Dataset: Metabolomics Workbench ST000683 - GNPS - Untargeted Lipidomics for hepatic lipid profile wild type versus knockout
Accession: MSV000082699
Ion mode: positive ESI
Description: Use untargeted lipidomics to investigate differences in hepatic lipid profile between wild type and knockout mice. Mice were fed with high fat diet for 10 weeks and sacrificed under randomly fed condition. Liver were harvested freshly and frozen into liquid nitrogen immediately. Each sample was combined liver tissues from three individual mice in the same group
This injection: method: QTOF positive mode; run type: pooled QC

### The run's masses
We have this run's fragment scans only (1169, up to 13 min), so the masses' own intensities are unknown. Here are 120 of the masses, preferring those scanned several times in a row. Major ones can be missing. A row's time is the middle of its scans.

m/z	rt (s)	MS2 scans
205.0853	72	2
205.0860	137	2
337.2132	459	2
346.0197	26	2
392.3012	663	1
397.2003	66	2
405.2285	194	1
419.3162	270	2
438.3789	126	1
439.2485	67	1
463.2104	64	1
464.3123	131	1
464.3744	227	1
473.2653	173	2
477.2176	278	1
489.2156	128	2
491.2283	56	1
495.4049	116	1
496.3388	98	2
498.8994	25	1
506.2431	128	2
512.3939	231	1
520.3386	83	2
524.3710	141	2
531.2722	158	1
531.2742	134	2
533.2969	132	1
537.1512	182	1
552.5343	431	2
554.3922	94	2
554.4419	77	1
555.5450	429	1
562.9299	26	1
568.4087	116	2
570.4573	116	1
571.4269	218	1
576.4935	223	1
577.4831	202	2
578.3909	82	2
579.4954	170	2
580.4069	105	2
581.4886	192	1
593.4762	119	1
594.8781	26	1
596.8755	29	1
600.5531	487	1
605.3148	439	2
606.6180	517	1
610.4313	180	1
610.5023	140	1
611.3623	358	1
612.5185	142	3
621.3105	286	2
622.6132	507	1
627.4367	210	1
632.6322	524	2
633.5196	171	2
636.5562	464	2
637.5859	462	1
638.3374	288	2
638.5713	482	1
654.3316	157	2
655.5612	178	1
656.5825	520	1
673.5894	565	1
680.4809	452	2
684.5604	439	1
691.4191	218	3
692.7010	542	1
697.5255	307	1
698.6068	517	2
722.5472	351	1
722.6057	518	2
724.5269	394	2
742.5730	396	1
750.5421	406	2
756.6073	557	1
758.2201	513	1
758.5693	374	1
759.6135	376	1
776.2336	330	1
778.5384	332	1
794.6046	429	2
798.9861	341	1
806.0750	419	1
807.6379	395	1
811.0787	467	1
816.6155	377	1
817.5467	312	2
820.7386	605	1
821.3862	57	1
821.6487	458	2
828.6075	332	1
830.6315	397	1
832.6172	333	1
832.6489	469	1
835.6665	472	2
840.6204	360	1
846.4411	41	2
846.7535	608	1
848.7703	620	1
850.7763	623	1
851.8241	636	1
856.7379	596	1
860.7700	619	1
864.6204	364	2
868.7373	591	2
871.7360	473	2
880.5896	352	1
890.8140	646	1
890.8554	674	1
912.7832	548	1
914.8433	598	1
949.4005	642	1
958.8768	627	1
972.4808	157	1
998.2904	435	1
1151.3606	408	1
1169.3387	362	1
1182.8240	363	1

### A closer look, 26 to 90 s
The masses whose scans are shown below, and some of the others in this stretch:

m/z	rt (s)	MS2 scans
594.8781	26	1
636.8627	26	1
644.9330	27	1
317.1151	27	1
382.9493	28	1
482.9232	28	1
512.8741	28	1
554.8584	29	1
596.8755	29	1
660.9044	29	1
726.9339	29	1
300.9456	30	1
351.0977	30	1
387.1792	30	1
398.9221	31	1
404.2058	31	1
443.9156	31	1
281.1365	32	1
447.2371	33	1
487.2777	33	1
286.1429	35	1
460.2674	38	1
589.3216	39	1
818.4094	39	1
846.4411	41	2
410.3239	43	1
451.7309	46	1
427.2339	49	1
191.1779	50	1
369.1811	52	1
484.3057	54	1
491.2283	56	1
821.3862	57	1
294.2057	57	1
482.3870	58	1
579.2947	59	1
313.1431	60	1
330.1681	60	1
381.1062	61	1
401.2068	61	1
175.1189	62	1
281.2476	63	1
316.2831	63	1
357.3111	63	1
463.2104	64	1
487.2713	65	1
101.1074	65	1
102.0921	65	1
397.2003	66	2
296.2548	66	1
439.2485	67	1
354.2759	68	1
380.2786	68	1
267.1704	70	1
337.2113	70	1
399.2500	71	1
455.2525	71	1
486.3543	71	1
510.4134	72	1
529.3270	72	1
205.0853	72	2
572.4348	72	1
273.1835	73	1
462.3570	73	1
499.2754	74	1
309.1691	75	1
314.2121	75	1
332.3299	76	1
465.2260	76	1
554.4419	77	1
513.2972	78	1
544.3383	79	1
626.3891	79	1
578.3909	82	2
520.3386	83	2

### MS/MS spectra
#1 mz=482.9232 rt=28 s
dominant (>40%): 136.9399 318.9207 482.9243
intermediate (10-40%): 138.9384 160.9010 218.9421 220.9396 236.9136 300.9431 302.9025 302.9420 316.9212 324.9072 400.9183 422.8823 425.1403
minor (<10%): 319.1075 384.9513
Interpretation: Likely inorganic or metal-containing ion.

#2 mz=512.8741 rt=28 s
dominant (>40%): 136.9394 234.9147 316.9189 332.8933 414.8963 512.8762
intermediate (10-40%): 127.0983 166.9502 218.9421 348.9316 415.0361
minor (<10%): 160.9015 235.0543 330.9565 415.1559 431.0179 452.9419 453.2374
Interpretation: Likely inorganic or metal-containing ion.

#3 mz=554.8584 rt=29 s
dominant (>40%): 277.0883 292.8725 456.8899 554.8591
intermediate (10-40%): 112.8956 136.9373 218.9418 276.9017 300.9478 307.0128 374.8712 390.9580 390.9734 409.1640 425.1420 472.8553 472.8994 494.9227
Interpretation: Likely inorganic or metal-containing ion.

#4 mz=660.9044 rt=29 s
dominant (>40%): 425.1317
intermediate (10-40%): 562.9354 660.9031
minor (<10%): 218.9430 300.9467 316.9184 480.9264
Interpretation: Likely inorganic or metal-containing ion.

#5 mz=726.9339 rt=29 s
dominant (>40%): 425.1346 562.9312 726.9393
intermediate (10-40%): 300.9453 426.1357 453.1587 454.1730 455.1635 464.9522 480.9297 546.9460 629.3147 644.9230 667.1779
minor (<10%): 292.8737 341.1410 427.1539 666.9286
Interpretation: Reads as salt cluster ion (C14H24O18PNa6K2+). A better scan would help confirm this.

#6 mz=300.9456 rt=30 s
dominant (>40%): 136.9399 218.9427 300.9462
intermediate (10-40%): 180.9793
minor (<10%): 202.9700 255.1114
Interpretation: Likely inorganic or metal-containing ion.

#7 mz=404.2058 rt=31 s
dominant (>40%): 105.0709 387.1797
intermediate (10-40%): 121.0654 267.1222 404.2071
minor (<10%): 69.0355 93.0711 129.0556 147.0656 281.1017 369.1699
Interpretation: Likely formula C22H26O6 ([M+NH4]+, ion C22H30NO6+).
Ranked candidates for C22H26O6 [M+NH4]+: Cc1ccc(C2OC3COC(c4ccc(C)cc4)OC3C(C(O)CO)O2)cc1, p=0.47 | Cc1cccc(C2OC3COC(c4cccc(C)c4)OC3C(C(O)CO)O2)c1, p=0.06 | Cc1ccccc1C1OC2COC(c3ccccc3C)OC2C(C(O)CO)O1, p=0.05 | Cc1ccc(C2OCC(C3OC(c4ccc(C)cc4)OC3C(O)CO)O2)cc1, p=0.04 | none of these, p=0.38
Peaks: 121.0654 C8H9O+ | 129.0556 C6H9O3+ | 147.0656 C6H11O4+ | 267.1222 C14H19O5+ | 281.1017 C14H17O6+ | 369.1699 C22H25O5+ (loss of H2O + NH3) | 387.1797 C22H27O6+ (loss of NH3) | 404.2071 C22H30NO6+ (precursor)

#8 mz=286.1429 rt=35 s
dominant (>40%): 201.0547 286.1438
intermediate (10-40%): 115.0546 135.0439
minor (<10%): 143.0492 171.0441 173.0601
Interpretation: [M+H]+, C17H19NO3, O=C(C=CC=Cc1ccc2c(c1)OCO2)N1CCCCC1, Piperine [level 2]. Compound class: Alkaloids and derivatives.
Peaks: 115.0546 C9H7+ | 135.0439 C8H7O2+ | 143.0492 C10H7O+ | 171.0441 C11H7O2+ | 173.0601 C11H9O2+ from *C=CC=Cc1ccc2c(c1)OCO2 | 201.0547 C12H9O3+ from *C(=O)C=CC=Cc1ccc2c(c1)OCO2 | 286.1438 C17H20NO3+ (precursor)

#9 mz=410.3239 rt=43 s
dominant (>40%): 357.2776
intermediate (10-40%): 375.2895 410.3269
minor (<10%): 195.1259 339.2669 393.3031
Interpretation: [M+NH4]+ of C24H40O4: ChenoDeoxyCholic acid, CC(CCC(=O)O)C1CCC2C3C(O)CC4CC(O)CCC4(C)C3CCC12C, or an isomer much like it. Class: Steroids and steroid derivatives.
Peaks: 339.2669 C24H35O+ | 357.2776 C24H37O2+ (loss of 2 H2O + NH3) | 375.2895 C24H39O3+ (loss of H2O + NH3) | 410.3269 C24H44NO4+ (precursor)

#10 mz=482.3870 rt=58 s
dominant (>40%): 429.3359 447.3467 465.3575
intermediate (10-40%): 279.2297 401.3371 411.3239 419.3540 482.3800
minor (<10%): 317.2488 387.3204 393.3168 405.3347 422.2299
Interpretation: Likely formula C28H48O5 ([M+NH4]+, ion C28H52NO5+).
Peaks: 393.3168 C28H41O+ | 405.3347 C26H45O3+ (loss of C2H7NO2) | 411.3239 C28H43O2+ | 419.3540 C27H47O3+ (loss of CH5NO2) | 429.3359 C28H45O3+ (loss of 2 H2O + NH3) | 447.3467 C28H47O4+ (loss of H2O + NH3) | 465.3575 C28H49O5+ (loss of NH3) | 482.3800 C28H52NO5+ (precursor)

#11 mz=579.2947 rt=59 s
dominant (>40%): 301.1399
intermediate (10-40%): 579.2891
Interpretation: Best ion formula, uncertain: C32H44NaO8+. A better scan would help confirm this.
Peaks: 301.1399 C16H22NaO4+ | 579.2891 C32H44NaO8+ (precursor)

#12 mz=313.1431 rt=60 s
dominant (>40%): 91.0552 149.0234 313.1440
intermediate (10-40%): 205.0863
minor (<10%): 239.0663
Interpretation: [M+H]+ of C19H20O4; a weak lead is Benzyl butyl phthalate, CCCCOC(=O)c1ccccc1C(=O)OCc1ccccc1 or something close to it. Class: Benzene and substituted derivatives.
Peaks: 149.0234 C8H5O3+ | 205.0863 C12H13O3+ | 313.1440 C19H21O4+ (precursor)

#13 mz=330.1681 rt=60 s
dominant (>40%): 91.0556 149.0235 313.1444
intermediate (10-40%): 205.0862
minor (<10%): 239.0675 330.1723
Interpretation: [M+NH4]+ of C19H20O4: Benzyl butyl phthalate, CCCCOC(=O)c1ccccc1C(=O)OCc1ccccc1, or an isomer much like it. Class: Benzene and substituted derivatives.
Peaks: 149.0235 C8H5O3+ | 205.0862 C12H13O3+ | 313.1444 C19H21O4+ (loss of NH3) | 330.1723 C19H24NO4+ (precursor)

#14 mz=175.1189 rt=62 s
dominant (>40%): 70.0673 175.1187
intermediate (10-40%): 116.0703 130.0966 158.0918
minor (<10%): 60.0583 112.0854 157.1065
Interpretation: [M+H]+ of Arginine (C6H14N4O2); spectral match. N=C(N)NCCCC(N)C(=O)O. Class: Carboxylic acids and derivatives.
Peaks: 116.0703 C5H10NO2+ from *CCCC(N)C(=O)O | 130.0966 C5H12N3O+ (loss of CH3NO) | 158.0918 C6H12N3O2+ (loss of NH3) | 175.1187 C6H15N4O2+ (precursor)

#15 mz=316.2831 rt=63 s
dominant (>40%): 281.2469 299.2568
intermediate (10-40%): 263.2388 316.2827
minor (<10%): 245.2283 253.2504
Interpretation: Likely formula C18H34O3 ([M+NH4]+, ion C18H38NO3+). Class: Fatty Acyls.
Ranked candidates for C18H34O3 [M+NH4]+: 10-Oxooctadecanoic acid, CCCCCCCCC(=O)CCCCCCCCC(=O)O, p=0.19 | FA 18:1+1O, CCCCCCCCC1OC1CCCCCCCC(=O)O, p=0.13 | 9-Oxooctadecanoic acid, CCCCCCCCCC(=O)CCCCCCCC(=O)O, p=0.10 | 8-oxo-octadecanoic acid, CCCCCCCCCCC(=O)CCCCCCC(=O)O, p=0.03 | 12-Oxooctadecanoic acid, CCCCCCC(=O)CCCCCCCCCCC(=O)O, p=0.03 | none of these, p=0.52
Peaks: 281.2469 C18H33O2+ (loss of H2O + NH3) | 299.2568 C18H35O3+ (loss of NH3) | 316.2827 C18H38NO3+ (precursor)

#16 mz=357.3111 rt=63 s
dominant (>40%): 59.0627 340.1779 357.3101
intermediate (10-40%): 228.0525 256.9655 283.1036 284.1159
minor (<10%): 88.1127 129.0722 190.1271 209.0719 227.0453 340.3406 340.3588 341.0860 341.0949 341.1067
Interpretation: The ion is C20H41N2O3+. This ion alone may not settle the call.

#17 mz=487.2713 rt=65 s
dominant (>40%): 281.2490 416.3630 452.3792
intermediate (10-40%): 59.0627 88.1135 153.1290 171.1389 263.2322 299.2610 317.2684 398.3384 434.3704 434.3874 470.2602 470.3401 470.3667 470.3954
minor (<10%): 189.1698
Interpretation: No formula scored well. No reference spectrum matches.

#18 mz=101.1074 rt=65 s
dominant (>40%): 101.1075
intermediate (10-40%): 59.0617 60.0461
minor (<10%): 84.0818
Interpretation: The ion is C5H13N2+. May be an in-source fragment.

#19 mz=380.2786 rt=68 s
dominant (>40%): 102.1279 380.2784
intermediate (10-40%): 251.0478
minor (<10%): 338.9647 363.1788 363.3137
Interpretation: Small ions: 102.1279 C6H16N+. Candidate ion formulas, none certain: C22H38NO4+, score 0.38. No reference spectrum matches.

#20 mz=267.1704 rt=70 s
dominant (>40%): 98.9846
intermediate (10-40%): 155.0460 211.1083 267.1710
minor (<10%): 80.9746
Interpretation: Tributyl phosphate, CCCCOP(=O)(OCCCC)OCCCC; C12H27O4P, [M+H]+. No standard was run. Class: Organic phosphoric acids and derivatives.
Ranked candidates for C12H27O4P [M+H]+: Tributyl phosphate, CCCCOP(=O)(OCCCC)OCCCC, p=0.92 | none of these, p=0.08
Peaks: 98.9846 H4O4P+ | 155.0460 C4H12O4P+ | 211.1083 C8H20O4P+ from *OP(=O)(OCCCC)OCCCC | 267.1710 C12H28O4P+ (precursor)

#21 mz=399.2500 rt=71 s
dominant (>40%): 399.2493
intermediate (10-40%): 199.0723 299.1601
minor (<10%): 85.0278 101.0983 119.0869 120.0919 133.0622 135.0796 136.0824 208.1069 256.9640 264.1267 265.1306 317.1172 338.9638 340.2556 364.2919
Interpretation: [M+H]+ of C18H39O7P; probably Tri(butoxyethyl)phosphate, CCCCOCCOP(=O)(OCCOCCCC)OCCOCCCC or a near isomer. Class: Organic phosphoric acids and derivatives. A better scan would help confirm this.
Ranked candidates for C18H39O7P [M+H]+: Tri(butoxyethyl)phosphate, CCCCOCCOP(=O)(OCCOCCCC)OCCOCCCC, p=0.58 | tris[1-(2-methylpropoxy)ethyl] phosphate, CC(C)COC(C)OP(=O)(OC(C)OCC(C)C)OC(C)OCC(C)C, p=0.05 | tris(1-propoxypropyl) phosphate, CCCOC(CC)OP(=O)(OC(CC)OCCC)OC(CC)OCCC, p=0.03 | none of these, p=0.34
Peaks: 85.0278 C4H5O2+ | 135.0796 C9H11O+ | 199.0723 C6H16O5P+ | 299.1601 C12H28O6P+ | 399.2493 C18H40O7P+ (precursor)

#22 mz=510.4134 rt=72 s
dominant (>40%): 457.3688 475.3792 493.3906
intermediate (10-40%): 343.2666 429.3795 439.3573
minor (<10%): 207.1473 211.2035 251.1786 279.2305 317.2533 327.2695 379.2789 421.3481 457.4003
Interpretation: Candidate ion formulas, none certain: C30H56NO5+, score 0.80. Top candidate: [M+NH4]+ of C30H52O5. If C30H56NO5+: assigned product ions: 493.3906 C30H53O5+, 475.3792 C30H51O4+, 457.3688 C30H49O3+, 439.3573 C30H47O2+, 421.3481 C30H45O+, 279.2305 C18H31O2+, 251.1786 C19H23+. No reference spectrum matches.

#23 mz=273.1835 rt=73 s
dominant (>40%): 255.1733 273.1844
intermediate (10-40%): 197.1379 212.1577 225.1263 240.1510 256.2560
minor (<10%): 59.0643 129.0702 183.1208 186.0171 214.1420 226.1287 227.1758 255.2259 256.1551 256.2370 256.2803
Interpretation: Best ion formula, uncertain: C18H25O2+.

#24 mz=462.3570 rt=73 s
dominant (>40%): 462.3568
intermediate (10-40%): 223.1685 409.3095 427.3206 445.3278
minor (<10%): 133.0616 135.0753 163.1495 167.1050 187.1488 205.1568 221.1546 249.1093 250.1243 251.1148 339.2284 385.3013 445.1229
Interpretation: Mass differences fit H2O + NH3 to 427.3206. No formula scored well. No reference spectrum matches.

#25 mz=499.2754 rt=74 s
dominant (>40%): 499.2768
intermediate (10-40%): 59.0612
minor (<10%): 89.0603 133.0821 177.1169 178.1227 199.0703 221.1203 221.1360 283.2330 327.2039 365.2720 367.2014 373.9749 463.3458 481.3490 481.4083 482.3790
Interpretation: Small ions: 89.0603 C4H9O2+, 59.0612 C2H7N2+. Commonly read as 89.0603 (polyethylene glycol unit), though other structures fit. No formula scored well. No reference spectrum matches.

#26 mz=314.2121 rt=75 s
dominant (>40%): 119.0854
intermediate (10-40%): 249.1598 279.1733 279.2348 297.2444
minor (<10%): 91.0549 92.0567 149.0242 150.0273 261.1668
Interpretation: Candidate ion formulas, none certain: C20H28NO2+, score 0.54. Top candidate: [M+H]+ of C20H27NO2. If C20H28NO2+: fragments: 279.1733 C20H23O+, 119.0854 C9H11+, 91.0549 C7H7+. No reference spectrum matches.

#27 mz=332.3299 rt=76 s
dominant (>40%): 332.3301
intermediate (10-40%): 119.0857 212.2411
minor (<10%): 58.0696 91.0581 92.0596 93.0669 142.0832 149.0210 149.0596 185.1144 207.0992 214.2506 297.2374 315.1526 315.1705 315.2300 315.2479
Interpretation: The ion is C23H42N+.

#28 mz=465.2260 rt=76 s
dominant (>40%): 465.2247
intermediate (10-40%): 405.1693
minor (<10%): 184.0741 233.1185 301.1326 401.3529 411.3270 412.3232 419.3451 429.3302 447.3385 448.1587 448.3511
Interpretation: Best ion formula, uncertain: C26H34NaO6+. A better scan would help confirm this.
Peaks: 233.1185 C14H17O3+ | 405.1693 C23H26NaO5+ (loss of C3H8O) | 465.2247 C26H34NaO6+ (precursor)

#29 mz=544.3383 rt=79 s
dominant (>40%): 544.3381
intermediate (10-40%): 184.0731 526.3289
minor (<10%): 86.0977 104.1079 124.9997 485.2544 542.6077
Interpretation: LPC 20:4, C28H50NO7P, [M+H]+; lysophosphatidylcholine by its class-specific fragments.
Peaks: 104.1079 C5H14NO+ | 124.9997 C2H6O4P+ | 184.0731 C5H15NO4P+ | 526.3289 C28H49NO6P+ (loss of H2O) | 544.3381 C28H51NO7P+ (precursor)

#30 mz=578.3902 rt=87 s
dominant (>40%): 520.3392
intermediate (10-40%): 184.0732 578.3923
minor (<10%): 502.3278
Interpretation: No formula scored well. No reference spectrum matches.

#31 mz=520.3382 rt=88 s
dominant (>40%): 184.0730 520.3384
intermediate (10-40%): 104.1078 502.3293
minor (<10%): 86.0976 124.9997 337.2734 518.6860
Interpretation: Lipid: LPC 18:2 (C26H50NO7P, [M+H]+).
Peaks: 104.1078 C5H14NO+ | 124.9997 C2H6O4P+ | 184.0730 C5H15NO4P+ | 337.2734 C21H37O3+ | 502.3293 C26H49NO6P+ (loss of H2O) | 520.3384 C26H51NO7P+ (precursor)

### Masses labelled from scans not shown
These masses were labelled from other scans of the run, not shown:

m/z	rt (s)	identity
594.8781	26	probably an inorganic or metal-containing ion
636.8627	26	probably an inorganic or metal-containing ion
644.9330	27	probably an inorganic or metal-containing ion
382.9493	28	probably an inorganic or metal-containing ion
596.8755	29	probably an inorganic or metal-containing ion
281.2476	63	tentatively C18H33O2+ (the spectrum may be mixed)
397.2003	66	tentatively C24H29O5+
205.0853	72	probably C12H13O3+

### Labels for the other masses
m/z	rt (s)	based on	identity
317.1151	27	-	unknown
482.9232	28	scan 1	probably an inorganic or metal-containing ion
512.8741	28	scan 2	probably an inorganic or metal-containing ion
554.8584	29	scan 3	probably an inorganic or metal-containing ion
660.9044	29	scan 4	probably an inorganic or metal-containing ion
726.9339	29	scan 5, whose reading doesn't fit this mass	unknown
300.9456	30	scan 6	probably an inorganic or metal-containing ion
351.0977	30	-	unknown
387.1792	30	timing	probably [M+H]+ of the molecule that gives 404.2058 (C22H26O6)
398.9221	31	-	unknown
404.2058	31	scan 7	probably C22H26O6 [M+NH4]+
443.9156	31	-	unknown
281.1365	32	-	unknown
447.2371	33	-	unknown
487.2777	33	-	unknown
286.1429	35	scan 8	putatively Piperine, C17H19NO3 [M+H]+
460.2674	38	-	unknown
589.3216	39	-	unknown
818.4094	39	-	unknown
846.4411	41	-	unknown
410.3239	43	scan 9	ChenoDeoxyCholic acid or an isomer, C24H40O4 [M+NH4]+
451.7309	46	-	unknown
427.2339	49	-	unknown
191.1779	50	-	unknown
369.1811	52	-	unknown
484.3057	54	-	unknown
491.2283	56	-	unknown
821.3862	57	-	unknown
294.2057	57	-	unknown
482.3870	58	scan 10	probably C28H48O5 [M+NH4]+
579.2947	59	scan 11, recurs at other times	tentatively C32H44NaO8+ (perhaps background, or a peak's tail)
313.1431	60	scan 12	tentatively Benzyl butyl phthalate or an isomer, C19H20O4 [M+H]+, usually a lab contaminant
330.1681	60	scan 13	Benzyl butyl phthalate or an isomer, C19H20O4 [M+NH4]+, usually a lab contaminant
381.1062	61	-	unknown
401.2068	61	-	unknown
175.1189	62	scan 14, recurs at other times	putatively Arginine, C6H14N4O2 [M+H]+ (perhaps background, or a peak's tail)
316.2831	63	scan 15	probably C18H34O3 [M+NH4]+
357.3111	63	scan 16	probably C20H41N2O3+
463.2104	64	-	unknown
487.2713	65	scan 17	unknown
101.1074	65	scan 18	probably C5H13N2+
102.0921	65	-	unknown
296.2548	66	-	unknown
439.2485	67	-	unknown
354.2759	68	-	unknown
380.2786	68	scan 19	unknown
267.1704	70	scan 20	Tributyl phosphate, C12H27O4P [M+H]+, usually a lab contaminant
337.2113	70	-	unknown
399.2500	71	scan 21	likely Tri(butoxyethyl)phosphate or an isomer, C18H39O7P [M+H]+, usually a lab contaminant
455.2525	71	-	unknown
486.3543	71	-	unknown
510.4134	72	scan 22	unknown
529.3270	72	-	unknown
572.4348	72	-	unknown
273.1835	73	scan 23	tentatively C18H25O2+
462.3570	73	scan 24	unknown
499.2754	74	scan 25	unknown
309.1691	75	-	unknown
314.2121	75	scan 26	unknown
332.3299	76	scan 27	probably C23H42N+
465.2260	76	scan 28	tentatively C26H34NaO6+
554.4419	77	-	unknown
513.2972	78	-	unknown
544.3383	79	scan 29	LPC 20:4, C28H50NO7P [M+H]+
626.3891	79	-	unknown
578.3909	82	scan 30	unknown
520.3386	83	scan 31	LPC 18:2, C26H50NO7P [M+H]+

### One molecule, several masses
- At 31 s, 2 masses probably come from one molecule, C22H26O6: 404.2058 [M+NH4]+ and 387.1792 [M+H]+.